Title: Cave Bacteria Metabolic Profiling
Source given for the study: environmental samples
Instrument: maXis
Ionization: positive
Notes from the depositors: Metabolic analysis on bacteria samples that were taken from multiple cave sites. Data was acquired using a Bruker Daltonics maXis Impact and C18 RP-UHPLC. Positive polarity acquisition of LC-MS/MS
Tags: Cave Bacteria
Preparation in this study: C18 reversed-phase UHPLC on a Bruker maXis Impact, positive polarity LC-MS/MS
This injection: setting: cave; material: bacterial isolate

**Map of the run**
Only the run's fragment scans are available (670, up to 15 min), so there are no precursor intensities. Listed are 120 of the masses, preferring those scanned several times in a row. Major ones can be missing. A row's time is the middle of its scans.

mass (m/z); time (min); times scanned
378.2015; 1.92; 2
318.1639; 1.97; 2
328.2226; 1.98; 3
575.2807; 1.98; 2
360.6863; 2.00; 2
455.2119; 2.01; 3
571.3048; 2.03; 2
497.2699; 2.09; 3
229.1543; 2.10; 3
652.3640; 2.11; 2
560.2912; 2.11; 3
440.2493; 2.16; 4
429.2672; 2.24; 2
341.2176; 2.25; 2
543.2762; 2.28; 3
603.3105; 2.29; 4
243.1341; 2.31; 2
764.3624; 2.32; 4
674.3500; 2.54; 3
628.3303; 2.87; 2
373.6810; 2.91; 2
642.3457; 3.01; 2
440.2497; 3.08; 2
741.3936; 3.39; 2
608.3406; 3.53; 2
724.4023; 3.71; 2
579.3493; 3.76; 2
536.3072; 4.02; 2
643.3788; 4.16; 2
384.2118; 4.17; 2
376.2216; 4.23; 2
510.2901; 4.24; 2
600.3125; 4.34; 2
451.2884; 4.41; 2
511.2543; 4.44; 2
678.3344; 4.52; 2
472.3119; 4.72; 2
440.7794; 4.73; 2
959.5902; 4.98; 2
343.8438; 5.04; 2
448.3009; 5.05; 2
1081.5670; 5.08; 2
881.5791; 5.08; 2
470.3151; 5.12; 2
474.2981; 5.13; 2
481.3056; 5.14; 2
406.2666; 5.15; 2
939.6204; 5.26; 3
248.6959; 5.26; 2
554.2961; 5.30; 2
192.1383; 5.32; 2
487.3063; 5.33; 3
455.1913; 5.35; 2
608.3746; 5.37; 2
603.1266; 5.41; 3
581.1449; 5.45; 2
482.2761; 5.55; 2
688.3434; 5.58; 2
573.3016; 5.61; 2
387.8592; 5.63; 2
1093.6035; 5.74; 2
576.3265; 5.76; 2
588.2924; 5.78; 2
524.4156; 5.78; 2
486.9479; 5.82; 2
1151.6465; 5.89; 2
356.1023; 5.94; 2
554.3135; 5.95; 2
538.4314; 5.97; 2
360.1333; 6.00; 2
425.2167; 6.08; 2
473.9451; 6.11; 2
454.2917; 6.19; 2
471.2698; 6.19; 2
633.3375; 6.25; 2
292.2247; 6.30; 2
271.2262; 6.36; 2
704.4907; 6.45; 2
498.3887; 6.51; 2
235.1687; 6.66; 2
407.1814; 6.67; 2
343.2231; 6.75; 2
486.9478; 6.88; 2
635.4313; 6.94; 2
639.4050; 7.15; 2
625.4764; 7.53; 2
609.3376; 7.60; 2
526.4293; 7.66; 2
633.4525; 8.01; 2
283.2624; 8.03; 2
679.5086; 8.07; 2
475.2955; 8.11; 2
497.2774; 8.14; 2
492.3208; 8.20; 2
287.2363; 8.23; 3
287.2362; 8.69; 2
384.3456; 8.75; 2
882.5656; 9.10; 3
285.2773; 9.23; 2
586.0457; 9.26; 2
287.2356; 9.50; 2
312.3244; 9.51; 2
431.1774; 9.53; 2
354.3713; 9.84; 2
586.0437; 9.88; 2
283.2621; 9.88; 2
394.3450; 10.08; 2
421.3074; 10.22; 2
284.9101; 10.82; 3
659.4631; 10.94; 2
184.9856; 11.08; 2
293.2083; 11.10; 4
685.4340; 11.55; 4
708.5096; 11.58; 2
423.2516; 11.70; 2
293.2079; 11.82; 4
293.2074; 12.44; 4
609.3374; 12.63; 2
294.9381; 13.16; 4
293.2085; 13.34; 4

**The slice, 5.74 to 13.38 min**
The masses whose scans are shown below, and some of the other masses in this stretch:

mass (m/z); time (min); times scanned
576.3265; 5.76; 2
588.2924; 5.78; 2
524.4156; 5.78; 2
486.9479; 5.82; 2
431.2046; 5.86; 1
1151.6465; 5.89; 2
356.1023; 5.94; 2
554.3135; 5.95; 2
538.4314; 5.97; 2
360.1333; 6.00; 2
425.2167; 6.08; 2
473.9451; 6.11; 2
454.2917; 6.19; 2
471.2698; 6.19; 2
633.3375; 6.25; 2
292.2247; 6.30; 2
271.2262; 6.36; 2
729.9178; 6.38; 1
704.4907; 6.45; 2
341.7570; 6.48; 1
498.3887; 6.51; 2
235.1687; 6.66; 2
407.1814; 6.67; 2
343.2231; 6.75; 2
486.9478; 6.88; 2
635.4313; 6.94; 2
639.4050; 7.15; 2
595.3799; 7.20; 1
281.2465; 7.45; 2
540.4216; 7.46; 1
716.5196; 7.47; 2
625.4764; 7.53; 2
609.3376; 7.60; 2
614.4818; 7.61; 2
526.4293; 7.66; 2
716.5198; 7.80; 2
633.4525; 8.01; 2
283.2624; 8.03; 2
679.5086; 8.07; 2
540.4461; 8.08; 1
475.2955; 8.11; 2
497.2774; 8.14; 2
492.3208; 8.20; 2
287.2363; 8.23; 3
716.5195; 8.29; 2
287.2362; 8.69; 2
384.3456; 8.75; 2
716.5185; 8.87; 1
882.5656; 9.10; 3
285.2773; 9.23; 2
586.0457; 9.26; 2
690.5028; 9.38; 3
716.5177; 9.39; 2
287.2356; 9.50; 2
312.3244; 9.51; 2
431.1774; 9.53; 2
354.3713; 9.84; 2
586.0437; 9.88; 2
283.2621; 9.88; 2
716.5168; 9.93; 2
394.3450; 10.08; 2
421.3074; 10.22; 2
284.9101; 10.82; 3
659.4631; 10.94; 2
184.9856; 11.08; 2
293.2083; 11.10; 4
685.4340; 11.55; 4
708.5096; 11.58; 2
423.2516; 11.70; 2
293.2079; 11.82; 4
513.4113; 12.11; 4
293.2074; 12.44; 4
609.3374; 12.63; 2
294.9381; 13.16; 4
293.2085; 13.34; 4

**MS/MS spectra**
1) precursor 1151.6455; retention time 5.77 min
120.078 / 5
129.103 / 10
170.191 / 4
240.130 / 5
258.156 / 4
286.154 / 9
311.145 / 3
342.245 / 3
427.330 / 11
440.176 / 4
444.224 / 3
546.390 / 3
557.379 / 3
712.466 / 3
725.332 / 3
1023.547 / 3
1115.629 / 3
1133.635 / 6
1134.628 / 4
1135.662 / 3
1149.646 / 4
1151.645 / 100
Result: Precursor loses NH3 to 1134.628, H2O to 1133.635, 2 H2O to 1115.629. Low-mass fragments fit 170.191 C11H24N+. No confident formula. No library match.

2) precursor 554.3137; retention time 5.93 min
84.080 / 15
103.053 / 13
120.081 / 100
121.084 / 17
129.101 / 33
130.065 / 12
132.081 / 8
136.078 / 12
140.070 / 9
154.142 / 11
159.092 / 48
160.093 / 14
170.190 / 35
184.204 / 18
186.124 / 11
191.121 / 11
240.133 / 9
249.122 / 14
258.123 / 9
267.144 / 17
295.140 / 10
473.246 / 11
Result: Low-mass fragments fit 170.190 C11H24N+, 84.080 C5H10N+. No confident formula. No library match.

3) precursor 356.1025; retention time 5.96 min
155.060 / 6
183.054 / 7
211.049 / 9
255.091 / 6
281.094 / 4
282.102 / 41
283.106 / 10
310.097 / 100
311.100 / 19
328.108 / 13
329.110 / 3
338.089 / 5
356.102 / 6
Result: Likely formula C21H13N3O3 ([M+H]+, ion C21H14N3O3+). (p = 0.99).
Annotated peaks:
  m/z 155.060 C10H7N2+
  m/z 183.054 C11H7N2O+ (C10H7NO2 lost)
  m/z 211.049 C12H7N2O2+ (C9H7NO lost)
  m/z 255.091 C18H11N2+ (C3H3NO3 lost)
  m/z 282.102 C19H12N3+ (C2H2O3 lost)
  m/z 310.097 C20H12N3O+ (CH2O2 lost)
  m/z 328.108 C20H14N3O2+ (CO lost)
  m/z 338.089 C21H12N3O2+ (H2O lost)
  m/z 356.102 C21H14N3O3+ (precursor)
Candidates for C21H13N3O3 [M+H]+, with the chance of each:
  Pityriacitrin B, O=C(O)c1cc2c([nH]c3ccccc32)c(C(=O)c2c[nH]c3ccccc23)n1 (0.43)
  O=C(O)c1cc2c([nH]c3ccccc32)c(=O)c(-c2c[nH]c3ccccc23)n1 (0.10)
  something else (0.47)

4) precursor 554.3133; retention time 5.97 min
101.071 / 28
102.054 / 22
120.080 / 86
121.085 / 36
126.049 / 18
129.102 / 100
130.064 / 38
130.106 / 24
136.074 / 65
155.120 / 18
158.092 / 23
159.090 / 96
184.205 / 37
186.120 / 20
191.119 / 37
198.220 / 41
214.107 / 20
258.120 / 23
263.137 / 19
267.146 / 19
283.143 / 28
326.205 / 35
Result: Low-mass fragments fit 155.120 C8H15N2O+, 102.054 C4H8NO2+, 101.071 C4H9N2O+. No confident formula. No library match.

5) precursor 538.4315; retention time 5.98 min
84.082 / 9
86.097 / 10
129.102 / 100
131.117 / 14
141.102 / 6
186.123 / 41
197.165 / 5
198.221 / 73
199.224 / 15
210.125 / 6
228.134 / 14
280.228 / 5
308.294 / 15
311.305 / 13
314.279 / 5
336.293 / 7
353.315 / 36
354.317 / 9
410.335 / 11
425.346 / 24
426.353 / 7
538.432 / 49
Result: Likely formula C29H55N5O4 ([M+H]+, ion C29H56N5O4+). (p = 0.98). Likely class: Carboxylic acids and derivatives.
Annotated peaks:
  m/z 84.082 C5H10N+
  m/z 86.097 C5H12N+
  m/z 129.102 C6H13N2O+
  m/z 131.117 C6H15N2O+
  m/z 141.102 C7H13N2O+
  m/z 186.123 C8H16N3O2+
  m/z 197.165 C11H21N2O+
  m/z 198.221 C13H28N+
  m/z 210.125 C10H16N3O2+
  m/z 228.134 C10H18N3O3+
  m/z 280.228 C17H30NO2+
  m/z 308.294 C20H38NO+
  m/z 311.305 C19H39N2O+
  m/z 314.279 C17H36N3O2+
  m/z 336.293 C21H38NO2+
  m/z 353.315 C21H41N2O2+ (C8H15N3O2 lost)
  m/z 410.335 C23H44N3O3+ (C6H12N2O lost)
  m/z 425.346 C23H45N4O3+ (C6H11NO lost)
  m/z 426.353 C27H44N3O+
  m/z 538.432 C29H56N5O4+ (precursor)

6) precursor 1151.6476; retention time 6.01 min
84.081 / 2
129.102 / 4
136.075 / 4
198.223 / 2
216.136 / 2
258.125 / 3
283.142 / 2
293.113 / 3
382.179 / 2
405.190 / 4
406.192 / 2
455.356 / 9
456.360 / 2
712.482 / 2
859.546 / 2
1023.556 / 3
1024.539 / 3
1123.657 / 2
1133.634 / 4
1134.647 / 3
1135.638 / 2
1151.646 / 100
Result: Precursor loses H2O to 1133.634, CO to 1123.657. Low-mass fragments fit 84.081 C5H10N+. Commonly read as 84.081 (lysine or pipecolate immonium), though other structures fit. No confident formula. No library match.

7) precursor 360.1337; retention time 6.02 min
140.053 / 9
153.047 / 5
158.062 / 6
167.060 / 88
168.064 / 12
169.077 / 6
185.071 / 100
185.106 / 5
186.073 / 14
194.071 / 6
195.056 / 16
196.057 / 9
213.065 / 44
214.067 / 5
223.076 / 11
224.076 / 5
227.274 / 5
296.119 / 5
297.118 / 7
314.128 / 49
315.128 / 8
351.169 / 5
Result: Likely O=C(NC(Cc1ccccc1)C(=O)O)c1nccc2c1[nH]c1ccccc12 (C21H17N3O3, [M+H]+). (p = 0.72). Likely class: Carboxylic acids and derivatives.
Annotated peaks:
  m/z 158.062 C10H8NO+
  m/z 167.060 C11H7N2+ (piece *c1nccc2c1[nH]c1ccccc12)
  m/z 169.077 C11H9N2+ (piece *c1nccc2c1[nH]c1ccccc12)
  m/z 185.071 C11H9N2O+ (C10H9NO2 lost)
  m/z 185.106 C12H13N2+ (C9H5NO3 lost)
  m/z 194.071 C12H8N3+ (C9H10O3 lost)
  m/z 195.056 C12H7N2O+ (piece *C(=O)c1nccc2c1[nH]c1ccccc12)
  m/z 213.065 C12H9N2O2+ (C9H9NO lost)
  m/z 223.076 C15H11O2+ (C6H7N3O lost)
  m/z 296.119 C20H14N3+ (CH2O2 + H2O lost)
  m/z 314.128 C20H16N3O+ (CH2O2 lost)
Candidates for C21H17N3O3 [M+H]+, with the chance of each:
  O=C(NC(Cc1ccccc1)C(=O)O)c1nccc2c1[nH]c1ccccc12 (0.72)
  O=C(NC(Cc1ccccc1)C(=O)O)c1cc2c(cn1)[nH]c1ccccc12 (0.06)
  something else (0.22)

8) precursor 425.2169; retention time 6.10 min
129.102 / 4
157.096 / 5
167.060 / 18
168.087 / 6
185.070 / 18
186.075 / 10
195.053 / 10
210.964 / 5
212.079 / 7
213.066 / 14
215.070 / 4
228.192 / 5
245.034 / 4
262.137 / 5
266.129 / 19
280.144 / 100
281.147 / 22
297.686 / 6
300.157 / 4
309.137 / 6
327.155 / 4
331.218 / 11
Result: Likely formula C23H28N4O4 ([M+H]+, ion C23H29N4O4+). (p = 0.91). Likely class: Carboxylic acids and derivatives.
Annotated peaks:
  m/z 129.102 C6H13N2O+
  m/z 157.096 C7H13N2O2+
  m/z 167.060 C11H7N2+
  m/z 185.070 C11H9N2O+
  m/z 213.066 C12H9N2O2+
  m/z 262.137 C17H16N3+ (C6H13NO4 lost)
  m/z 266.129 C16H16N3O+ (C7H13NO3 lost)
  m/z 280.144 C17H18N3O+ (C6H11NO3 lost)
  m/z 300.157 C18H22NO3+ (C5H7N3O lost)
Candidates for C23H28N4O4 [M+H]+, with the chance of each:
  CC(C)CC(NC(=O)c1cc2c(cn1)[nH]c1ccccc12)C(=O)NC(C(=O)O)C(C)C (0.20)
  CCC(C)C(NC(=O)c1cc2c(cn1)[nH]c1ccccc12)C(=O)NC(C(=O)O)C(C)C (0.19)
  something else (0.61)

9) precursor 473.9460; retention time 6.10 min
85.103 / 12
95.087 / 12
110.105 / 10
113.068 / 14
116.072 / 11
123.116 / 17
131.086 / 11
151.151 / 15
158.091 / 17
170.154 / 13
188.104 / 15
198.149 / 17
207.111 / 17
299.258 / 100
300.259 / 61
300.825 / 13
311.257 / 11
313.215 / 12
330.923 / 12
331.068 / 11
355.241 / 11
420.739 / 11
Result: Low-mass fragments fit 116.072 C5H10NO2+, 95.087 C7H11+, 85.103 C6H13+. No confident formula. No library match.

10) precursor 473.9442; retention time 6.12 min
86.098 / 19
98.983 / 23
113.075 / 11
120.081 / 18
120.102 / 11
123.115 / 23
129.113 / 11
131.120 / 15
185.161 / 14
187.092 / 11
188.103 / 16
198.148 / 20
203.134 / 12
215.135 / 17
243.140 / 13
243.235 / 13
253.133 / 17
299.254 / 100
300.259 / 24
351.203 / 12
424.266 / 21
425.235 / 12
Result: Low-mass fragments fit 120.102 C5H14NO2+, 86.098 C5H12N+. Commonly read as 86.098 (leucine or isoleucine immonium), though other structures fit. No confident formula. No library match.

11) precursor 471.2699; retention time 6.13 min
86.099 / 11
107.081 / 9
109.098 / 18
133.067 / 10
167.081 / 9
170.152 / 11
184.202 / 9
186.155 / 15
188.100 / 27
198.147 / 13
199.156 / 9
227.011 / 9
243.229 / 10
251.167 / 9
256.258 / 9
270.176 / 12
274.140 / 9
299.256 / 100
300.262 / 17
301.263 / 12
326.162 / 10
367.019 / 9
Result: Tentatively the lipid LPG 15:0 (C21H43O9P, [M+H]+). This scan alone may not settle the call. (p = 0.69).
Annotated peaks:
  m/z 251.167 C15H23O3+
  m/z 299.256 C18H35O3+ (C3H9O6P lost)

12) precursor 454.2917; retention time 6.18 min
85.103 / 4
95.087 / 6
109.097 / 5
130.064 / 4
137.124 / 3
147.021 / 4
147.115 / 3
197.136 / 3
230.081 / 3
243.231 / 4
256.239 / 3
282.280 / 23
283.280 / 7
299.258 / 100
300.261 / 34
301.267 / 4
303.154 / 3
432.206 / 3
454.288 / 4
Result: Likely formula C21H44NO7P ([M+H]+, ion C21H45NO7P+). This scan alone may not settle the call. (p = 0.74).
Annotated peaks:
  m/z 95.087 C7H11+
  m/z 282.280 C18H36NO+ (C3H9O6P lost)
  m/z 299.258 C18H35O3+ (C3H10NO4P lost)
  m/z 454.288 C21H45NO7P+ (precursor)

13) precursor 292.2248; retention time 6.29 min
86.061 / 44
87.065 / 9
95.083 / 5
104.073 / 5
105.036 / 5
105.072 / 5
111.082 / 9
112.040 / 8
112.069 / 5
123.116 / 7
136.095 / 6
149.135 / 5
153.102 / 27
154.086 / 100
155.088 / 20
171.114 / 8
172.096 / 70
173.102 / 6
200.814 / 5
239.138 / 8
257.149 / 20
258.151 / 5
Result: Low-mass fragments fit 112.040 C5H6NO2+, 86.061 C4H8NO+. Formula candidates: C13H30N3O4+ 0.11. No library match.

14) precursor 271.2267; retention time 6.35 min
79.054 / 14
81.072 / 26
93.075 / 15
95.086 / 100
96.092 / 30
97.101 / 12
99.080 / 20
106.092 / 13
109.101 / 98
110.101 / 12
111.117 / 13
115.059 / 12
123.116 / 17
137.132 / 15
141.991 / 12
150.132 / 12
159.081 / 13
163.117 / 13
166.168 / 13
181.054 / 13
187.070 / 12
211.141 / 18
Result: Tentative composition C16H31O3+. (p = 0.89).
Annotated peaks:
  m/z 79.054 C6H7+
  m/z 95.086 C7H11+ (C9H20O3 lost)
  m/z 97.101 C7H13+ (C9H18O3 lost)
  m/z 99.080 C6H11O+ (C10H20O2 lost)
  m/z 109.101 C8H13+ (C8H18O3 lost)
  m/z 111.117 C8H15+ (C8H16O3 lost)
  m/z 123.116 C9H15+ (C7H16O3 lost)
  m/z 137.132 C10H17+ (C6H14O3 lost)

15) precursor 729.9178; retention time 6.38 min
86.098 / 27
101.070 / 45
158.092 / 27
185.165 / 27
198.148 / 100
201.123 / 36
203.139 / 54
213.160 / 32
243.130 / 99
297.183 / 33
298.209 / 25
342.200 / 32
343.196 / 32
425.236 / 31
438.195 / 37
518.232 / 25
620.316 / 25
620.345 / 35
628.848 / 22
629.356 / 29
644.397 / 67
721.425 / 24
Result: Low-mass fragments fit 101.070 C4H9N2O+, 86.098 C5H12N+. No confident formula. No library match.

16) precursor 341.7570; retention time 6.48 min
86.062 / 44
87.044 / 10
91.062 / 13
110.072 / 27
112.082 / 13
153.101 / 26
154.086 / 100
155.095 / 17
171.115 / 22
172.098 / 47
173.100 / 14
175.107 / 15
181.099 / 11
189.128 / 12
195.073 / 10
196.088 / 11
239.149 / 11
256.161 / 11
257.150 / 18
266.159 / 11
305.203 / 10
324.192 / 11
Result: Low-mass fragments fit 87.044 C4H7O2+, 86.062 C4H8NO+. No confident formula. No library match.

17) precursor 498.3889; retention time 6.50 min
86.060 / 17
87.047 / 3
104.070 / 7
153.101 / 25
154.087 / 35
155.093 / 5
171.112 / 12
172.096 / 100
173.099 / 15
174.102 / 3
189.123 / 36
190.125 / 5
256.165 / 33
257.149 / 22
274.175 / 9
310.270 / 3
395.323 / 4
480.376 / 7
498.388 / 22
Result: Likely formula C27H51N3O5 ([M+H]+, ion C27H52N3O5+). (p = 0.71).
Annotated peaks:
  m/z 86.060 C4H8NO+
  m/z 104.070 C4H10NO2+
  m/z 153.101 C8H13N2O+
  m/z 154.087 C8H12NO2+
  m/z 171.112 C8H15N2O2+
  m/z 172.096 C8H14NO3+
  m/z 189.123 C8H17N2O3+
  m/z 256.165 C12H22N3O3+
  m/z 257.149 C12H21N2O4+
  m/z 274.175 C12H24N3O4+
  m/z 480.376 C27H50N3O4+ (H2O lost)
  m/z 498.388 C27H52N3O5+ (precursor)

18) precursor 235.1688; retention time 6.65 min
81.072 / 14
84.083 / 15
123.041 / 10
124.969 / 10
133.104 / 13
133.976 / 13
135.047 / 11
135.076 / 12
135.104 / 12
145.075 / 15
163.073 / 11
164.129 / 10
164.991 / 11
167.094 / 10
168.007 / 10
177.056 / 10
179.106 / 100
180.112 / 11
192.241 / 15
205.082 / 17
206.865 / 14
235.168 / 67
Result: Precursor loses C4H8 to 179.106. Low-mass fragments fit 84.083 C5H10N+, 81.072 C6H9+. No confident formula. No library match.

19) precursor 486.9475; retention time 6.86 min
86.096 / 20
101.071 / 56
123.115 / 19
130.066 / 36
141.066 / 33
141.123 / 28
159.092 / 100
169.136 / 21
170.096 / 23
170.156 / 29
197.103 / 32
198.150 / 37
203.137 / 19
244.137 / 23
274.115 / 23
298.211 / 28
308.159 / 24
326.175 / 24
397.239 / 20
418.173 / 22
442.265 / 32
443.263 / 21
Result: Low-mass fragments fit 170.156 C10H20NO+, 101.071 C4H9N2O+, 86.096 C5H12N+. Commonly read as 86.096 (leucine or isoleucine immonium), though other structures fit. No confident formula. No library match.

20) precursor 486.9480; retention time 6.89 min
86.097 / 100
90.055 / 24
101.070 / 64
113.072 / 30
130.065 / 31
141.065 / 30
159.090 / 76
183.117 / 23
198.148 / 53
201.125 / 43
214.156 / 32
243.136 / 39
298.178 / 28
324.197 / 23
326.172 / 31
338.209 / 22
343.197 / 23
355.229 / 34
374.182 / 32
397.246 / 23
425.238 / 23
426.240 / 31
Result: Low-mass fragments fit 113.072 C5H9N2O+, 101.070 C4H9N2O+, 90.055 C3H8NO2+, 86.097 C5H12N+. Commonly read as 86.097 (leucine or isoleucine immonium), though other structures fit. No confident formula. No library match.

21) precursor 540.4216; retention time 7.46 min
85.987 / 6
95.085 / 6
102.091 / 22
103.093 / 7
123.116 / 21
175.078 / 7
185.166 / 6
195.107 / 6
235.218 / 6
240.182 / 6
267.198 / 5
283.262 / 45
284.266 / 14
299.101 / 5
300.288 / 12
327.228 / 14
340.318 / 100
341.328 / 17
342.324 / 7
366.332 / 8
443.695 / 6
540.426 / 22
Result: Likely formula C31H57NO6 ([M+H]+, ion C31H58NO6+). (p = 0.75). Likely class: Fatty Acyls.
Annotated peaks:
  m/z 85.987 C2NO3+
  m/z 95.085 C7H11+
  m/z 102.091 C5H12NO+
  m/z 123.116 C9H15+
  m/z 267.198 C16H27O3+
  m/z 283.262 C18H35O2+
  m/z 300.288 C18H38NO2+
  m/z 340.318 C21H42NO2+
  m/z 540.426 C31H58NO6+ (precursor)
Candidates for C31H57NO6 [M+H]+, with the chance of each:
  CCCCCCCCCCCCCCCC(=O)OCCN1C(C)(C)CC(OC(=O)CCC(=O)O)CC1(C)C (in silico) (0.23)
  something else (0.77)

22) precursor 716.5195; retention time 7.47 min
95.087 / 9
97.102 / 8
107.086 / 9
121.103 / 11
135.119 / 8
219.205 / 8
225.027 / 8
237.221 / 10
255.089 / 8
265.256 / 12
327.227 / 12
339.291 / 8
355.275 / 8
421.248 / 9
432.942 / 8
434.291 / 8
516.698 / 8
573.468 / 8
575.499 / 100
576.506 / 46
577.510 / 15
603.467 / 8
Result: Lipid: PE 34:2 (C39H74NO8P, [M+H]+).
Annotated peaks:
  m/z 95.087 C7H11+
  m/z 97.102 C7H13+
  m/z 107.086 C8H11+
  m/z 121.103 C9H13+
  m/z 135.119 C10H15+
  m/z 237.221 C16H29O+
  m/z 265.256 C18H33O+
  m/z 339.291 C21H39O3+

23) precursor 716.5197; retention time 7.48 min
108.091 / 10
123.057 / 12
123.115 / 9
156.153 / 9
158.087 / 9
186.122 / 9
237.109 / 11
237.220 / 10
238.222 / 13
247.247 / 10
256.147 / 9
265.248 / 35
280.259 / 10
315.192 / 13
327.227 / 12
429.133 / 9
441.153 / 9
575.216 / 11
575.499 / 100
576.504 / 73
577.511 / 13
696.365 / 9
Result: Lipid: PE 34:2 (C39H74NO8P, [M+H]+).
Annotated peaks:
  m/z 123.115 C9H15+
  m/z 237.220 C16H29O+

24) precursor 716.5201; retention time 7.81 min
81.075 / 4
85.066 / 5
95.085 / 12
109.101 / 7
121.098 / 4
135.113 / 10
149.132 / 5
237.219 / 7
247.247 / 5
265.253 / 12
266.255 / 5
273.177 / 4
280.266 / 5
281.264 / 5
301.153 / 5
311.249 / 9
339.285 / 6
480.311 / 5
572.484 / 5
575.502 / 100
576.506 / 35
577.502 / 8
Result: PE 34:2, C39H74NO8P, [M+H]+; phosphatidylethanolamine by its class-specific fragments.
Annotated peaks:
  m/z 85.066 C5H9O+
  m/z 95.085 C7H11+
  m/z 109.101 C8H13+
  m/z 149.132 C11H17+
  m/z 237.219 C16H29O+
  m/z 265.253 C18H33O+
  m/z 280.266 C18H34NO+
  m/z 480.311 C23H47NO7P+
  m/z 575.502 C37H67O4+ (C2H8NO4P lost)

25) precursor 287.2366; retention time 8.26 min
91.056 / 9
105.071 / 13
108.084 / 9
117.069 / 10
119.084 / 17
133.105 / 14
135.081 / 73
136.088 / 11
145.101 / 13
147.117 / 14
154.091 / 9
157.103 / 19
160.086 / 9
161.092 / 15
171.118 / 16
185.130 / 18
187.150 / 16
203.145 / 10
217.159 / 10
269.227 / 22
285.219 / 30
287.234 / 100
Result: Composition C20H31O+; not identified further. (p = 1.00).
Annotated peaks:
  m/z 91.056 C7H7+ (C13H24O lost)
  m/z 105.071 C8H9+ (C12H22O lost)
  m/z 117.069 C9H9+ (C11H22O lost)
  m/z 119.084 C9H11+ (C11H20O lost)
  m/z 135.081 C9H11O+ (C11H20 lost)
  m/z 145.101 C11H13+ (C9H18O lost)
  m/z 147.117 C11H15+ (C9H16O lost)
  m/z 157.103 C12H13+ (C8H18O lost)
  m/z 171.118 C13H15+ (C7H16O lost)
  m/z 187.150 C14H19+ (C6H12O lost)
  m/z 203.145 C14H19O+ (C6H12 lost)
  m/z 217.159 C15H21O+ (C5H10 lost)
  m/z 269.227 C20H29+ (H2O lost)
  m/z 287.234 C20H31O+ (precursor)

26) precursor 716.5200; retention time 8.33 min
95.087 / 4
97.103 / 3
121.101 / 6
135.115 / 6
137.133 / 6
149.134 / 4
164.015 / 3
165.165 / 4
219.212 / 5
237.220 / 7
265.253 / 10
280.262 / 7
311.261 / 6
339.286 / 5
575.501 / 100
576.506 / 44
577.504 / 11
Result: Level 3: PE 34:2 | C39H74NO8P | [M+H]+.
Annotated peaks:
  m/z 95.087 C7H11+
  m/z 121.101 C9H13+
  m/z 135.115 C10H15+
  m/z 137.133 C10H17+
  m/z 165.165 C12H21+
  m/z 219.212 C16H27+
  m/z 237.220 C16H29O+
  m/z 265.253 C18H33O+
  m/z 280.262 C18H34NO+
  m/z 311.261 C19H35O3+
  m/z 339.286 C21H39O3+
  m/z 575.501 C37H67O4+ (C2H8NO4P lost)

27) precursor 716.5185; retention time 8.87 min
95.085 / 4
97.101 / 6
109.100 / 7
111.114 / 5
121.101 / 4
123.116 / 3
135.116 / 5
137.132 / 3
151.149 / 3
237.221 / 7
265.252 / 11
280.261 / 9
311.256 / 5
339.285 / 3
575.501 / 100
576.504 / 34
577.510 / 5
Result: Level 3: PE 34:2 | C39H74NO8P | [M+H]+. Sum composition; the individual chains are not resolved.
Annotated peaks:
  m/z 97.101 C7H13+
  m/z 109.100 C8H13+
  m/z 135.116 C10H15+
  m/z 237.221 C16H29O+
  m/z 265.252 C18H33O+
  m/z 280.261 C18H34NO+
  m/z 311.256 C19H35O3+
  m/z 575.501 C37H67O4+ (C2H8NO4P lost)

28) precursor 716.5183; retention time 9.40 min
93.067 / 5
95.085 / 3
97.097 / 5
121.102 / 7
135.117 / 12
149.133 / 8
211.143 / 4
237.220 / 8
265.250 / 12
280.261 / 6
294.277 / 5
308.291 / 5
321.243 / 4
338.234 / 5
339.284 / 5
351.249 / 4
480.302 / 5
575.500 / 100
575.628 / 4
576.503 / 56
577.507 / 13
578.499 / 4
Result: Fragments are those of a phosphatidylethanolamine. Mass fits PE 34:2, C39H74NO8P, as [M+H]+.
Annotated peaks:
  m/z 121.102 C9H13+
  m/z 135.117 C10H15+
  m/z 149.133 C11H17+
  m/z 237.220 C16H29O+
  m/z 265.250 C18H33O+
  m/z 280.261 C18H34NO+
  m/z 294.277 C19H36NO+
  m/z 338.234 C19H32NO4+
  m/z 575.500 C37H67O4+ (C2H8NO4P lost)
  m/z 576.503 C36H66NO4+ (C3H9O4P lost)

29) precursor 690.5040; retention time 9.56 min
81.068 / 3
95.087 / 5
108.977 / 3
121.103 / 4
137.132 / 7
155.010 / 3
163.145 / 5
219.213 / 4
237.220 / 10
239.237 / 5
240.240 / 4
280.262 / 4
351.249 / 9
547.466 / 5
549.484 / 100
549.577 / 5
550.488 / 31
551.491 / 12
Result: PE 32:1, C37H72NO8P, [M+H]+; phosphatidylethanolamine by its class-specific fragments.
Annotated peaks:
  m/z 95.087 C7H11+
  m/z 137.132 C10H17+
  m/z 219.213 C16H27+
  m/z 237.220 C16H29O+
  m/z 239.237 C16H31O+

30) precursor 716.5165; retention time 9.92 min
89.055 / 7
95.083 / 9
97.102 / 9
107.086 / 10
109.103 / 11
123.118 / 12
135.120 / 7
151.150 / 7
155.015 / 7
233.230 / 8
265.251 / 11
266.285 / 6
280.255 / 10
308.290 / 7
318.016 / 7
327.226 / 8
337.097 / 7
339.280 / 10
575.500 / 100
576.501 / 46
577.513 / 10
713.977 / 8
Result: Likely the lipid PE 34:2 (C39H74NO8P, [M+H]+). (p = 0.74).
Annotated peaks:
  m/z 97.102 C7H13+
  m/z 107.086 C8H11+
  m/z 109.103 C8H13+
  m/z 123.118 C9H15+
  m/z 151.150 C11H19+
  m/z 265.251 C18H33O+
  m/z 266.285 C18H36N+
  m/z 575.500 C37H67O4+ (C2H8NO4P lost)

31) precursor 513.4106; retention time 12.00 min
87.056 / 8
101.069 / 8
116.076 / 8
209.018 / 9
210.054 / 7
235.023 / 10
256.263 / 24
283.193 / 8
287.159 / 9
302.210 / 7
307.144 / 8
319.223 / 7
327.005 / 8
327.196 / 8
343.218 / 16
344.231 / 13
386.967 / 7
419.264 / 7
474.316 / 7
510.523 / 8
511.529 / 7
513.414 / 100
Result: Low-mass fragments fit 101.069 C4H9N2O+, 87.056 C3H7N2O+. No confident formula. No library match.

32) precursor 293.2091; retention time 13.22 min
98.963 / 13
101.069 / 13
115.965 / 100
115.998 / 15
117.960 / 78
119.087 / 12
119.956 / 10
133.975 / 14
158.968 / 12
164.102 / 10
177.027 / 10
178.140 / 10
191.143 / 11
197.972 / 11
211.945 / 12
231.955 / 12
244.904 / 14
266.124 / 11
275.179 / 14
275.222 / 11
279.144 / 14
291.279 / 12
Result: Low-mass fragments fit 101.069 C4H9N2O+. No confident formula. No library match.

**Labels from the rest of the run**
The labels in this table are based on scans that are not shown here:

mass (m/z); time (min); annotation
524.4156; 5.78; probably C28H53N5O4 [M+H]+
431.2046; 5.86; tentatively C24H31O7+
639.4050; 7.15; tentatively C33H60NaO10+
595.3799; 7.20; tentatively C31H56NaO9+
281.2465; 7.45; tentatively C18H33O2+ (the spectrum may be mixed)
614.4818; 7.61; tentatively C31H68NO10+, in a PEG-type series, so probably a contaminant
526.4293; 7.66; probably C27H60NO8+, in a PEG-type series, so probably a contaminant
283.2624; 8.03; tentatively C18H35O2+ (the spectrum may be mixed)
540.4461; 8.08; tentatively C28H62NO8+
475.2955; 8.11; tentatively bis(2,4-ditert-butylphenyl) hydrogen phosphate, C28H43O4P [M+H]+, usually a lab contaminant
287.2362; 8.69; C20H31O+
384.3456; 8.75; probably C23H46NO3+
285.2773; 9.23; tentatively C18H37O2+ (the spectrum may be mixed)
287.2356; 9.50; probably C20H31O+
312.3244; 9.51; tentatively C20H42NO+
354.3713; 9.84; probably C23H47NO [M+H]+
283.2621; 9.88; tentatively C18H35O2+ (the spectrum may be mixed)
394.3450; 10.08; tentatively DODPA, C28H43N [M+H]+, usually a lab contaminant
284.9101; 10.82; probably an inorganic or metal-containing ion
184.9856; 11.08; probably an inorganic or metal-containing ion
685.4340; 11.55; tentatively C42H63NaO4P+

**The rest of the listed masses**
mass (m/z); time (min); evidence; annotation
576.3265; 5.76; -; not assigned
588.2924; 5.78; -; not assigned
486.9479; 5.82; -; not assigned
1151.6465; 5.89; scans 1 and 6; not assigned
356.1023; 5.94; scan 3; probably C21H13N3O3 [M+H]+
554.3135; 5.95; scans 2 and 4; not assigned
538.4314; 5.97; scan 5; probably C29H55N5O4 [M+H]+
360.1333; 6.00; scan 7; likely O=C(NC(Cc1ccccc1)C(=O)O)c1nccc2c1[nH]c1ccccc12, C21H17N3O3 [M+H]+
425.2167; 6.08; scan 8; probably C23H28N4O4 [M+H]+
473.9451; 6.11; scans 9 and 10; not assigned
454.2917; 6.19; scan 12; probably C21H44NO7P [M+H]+
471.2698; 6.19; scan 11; tentatively LPG 15:0, C21H43O9P [M+H]+
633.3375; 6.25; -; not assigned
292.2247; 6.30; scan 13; not assigned
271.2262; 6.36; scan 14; tentatively C16H31O3+
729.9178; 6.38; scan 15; not assigned
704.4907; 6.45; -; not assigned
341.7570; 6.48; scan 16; not assigned
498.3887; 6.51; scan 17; probably C27H51N3O5 [M+H]+
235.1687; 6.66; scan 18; not assigned
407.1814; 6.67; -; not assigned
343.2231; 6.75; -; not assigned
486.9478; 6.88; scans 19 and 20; not assigned
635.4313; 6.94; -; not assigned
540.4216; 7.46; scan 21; probably C31H57NO6 [M+H]+
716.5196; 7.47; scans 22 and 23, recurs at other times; PE 34:2, C39H74NO8P [M+H]+ (perhaps background, or a peak's tail)
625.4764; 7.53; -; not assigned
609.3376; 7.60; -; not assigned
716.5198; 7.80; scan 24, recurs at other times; PE 34:2, C39H74NO8P [M+H]+ (perhaps background, or a peak's tail)
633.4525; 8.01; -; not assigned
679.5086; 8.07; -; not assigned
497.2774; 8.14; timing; probably [M+Na]+ of the molecule that gives 475.2955 (C28H43O4P), usually a lab contaminant
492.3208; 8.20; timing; probably [M+NH4]+ of the molecule that gives 475.2955 (C28H43O4P), usually a lab contaminant
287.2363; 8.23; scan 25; C20H31O+
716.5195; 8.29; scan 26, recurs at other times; PE 34:2, C39H74NO8P [M+H]+ (perhaps background, or a peak's tail)
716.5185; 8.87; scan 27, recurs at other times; PE 34:2, C39H74NO8P [M+H]+ (perhaps background, or a peak's tail)
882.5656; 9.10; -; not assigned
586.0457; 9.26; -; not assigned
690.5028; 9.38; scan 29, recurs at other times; PE 32:1, C37H72NO8P [M+H]+ (perhaps background, or a peak's tail)
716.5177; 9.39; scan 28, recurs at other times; PE 34:2, C39H74NO8P [M+H]+ (perhaps background, or a peak's tail)
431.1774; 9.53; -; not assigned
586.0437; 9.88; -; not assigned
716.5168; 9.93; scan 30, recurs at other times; likely PE 34:2, C39H74NO8P [M+H]+ (perhaps background, or a peak's tail)
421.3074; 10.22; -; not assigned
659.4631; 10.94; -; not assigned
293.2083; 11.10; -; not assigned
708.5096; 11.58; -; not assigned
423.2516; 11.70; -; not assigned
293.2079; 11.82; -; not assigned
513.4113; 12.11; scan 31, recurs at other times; not assigned (perhaps background, or a peak's tail)
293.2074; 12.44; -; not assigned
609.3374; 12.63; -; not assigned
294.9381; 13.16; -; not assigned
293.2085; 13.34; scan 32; not assigned

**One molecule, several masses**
- At 8.11 min, 3 masses probably come from one molecule, tentatively bis(2,4-ditert-butylphenyl) hydrogen phosphate (C28H43O4P), usually a lab contaminant: 475.2955 [M+H]+, 497.2774 [M+Na]+ and 492.3208 [M+NH4]+.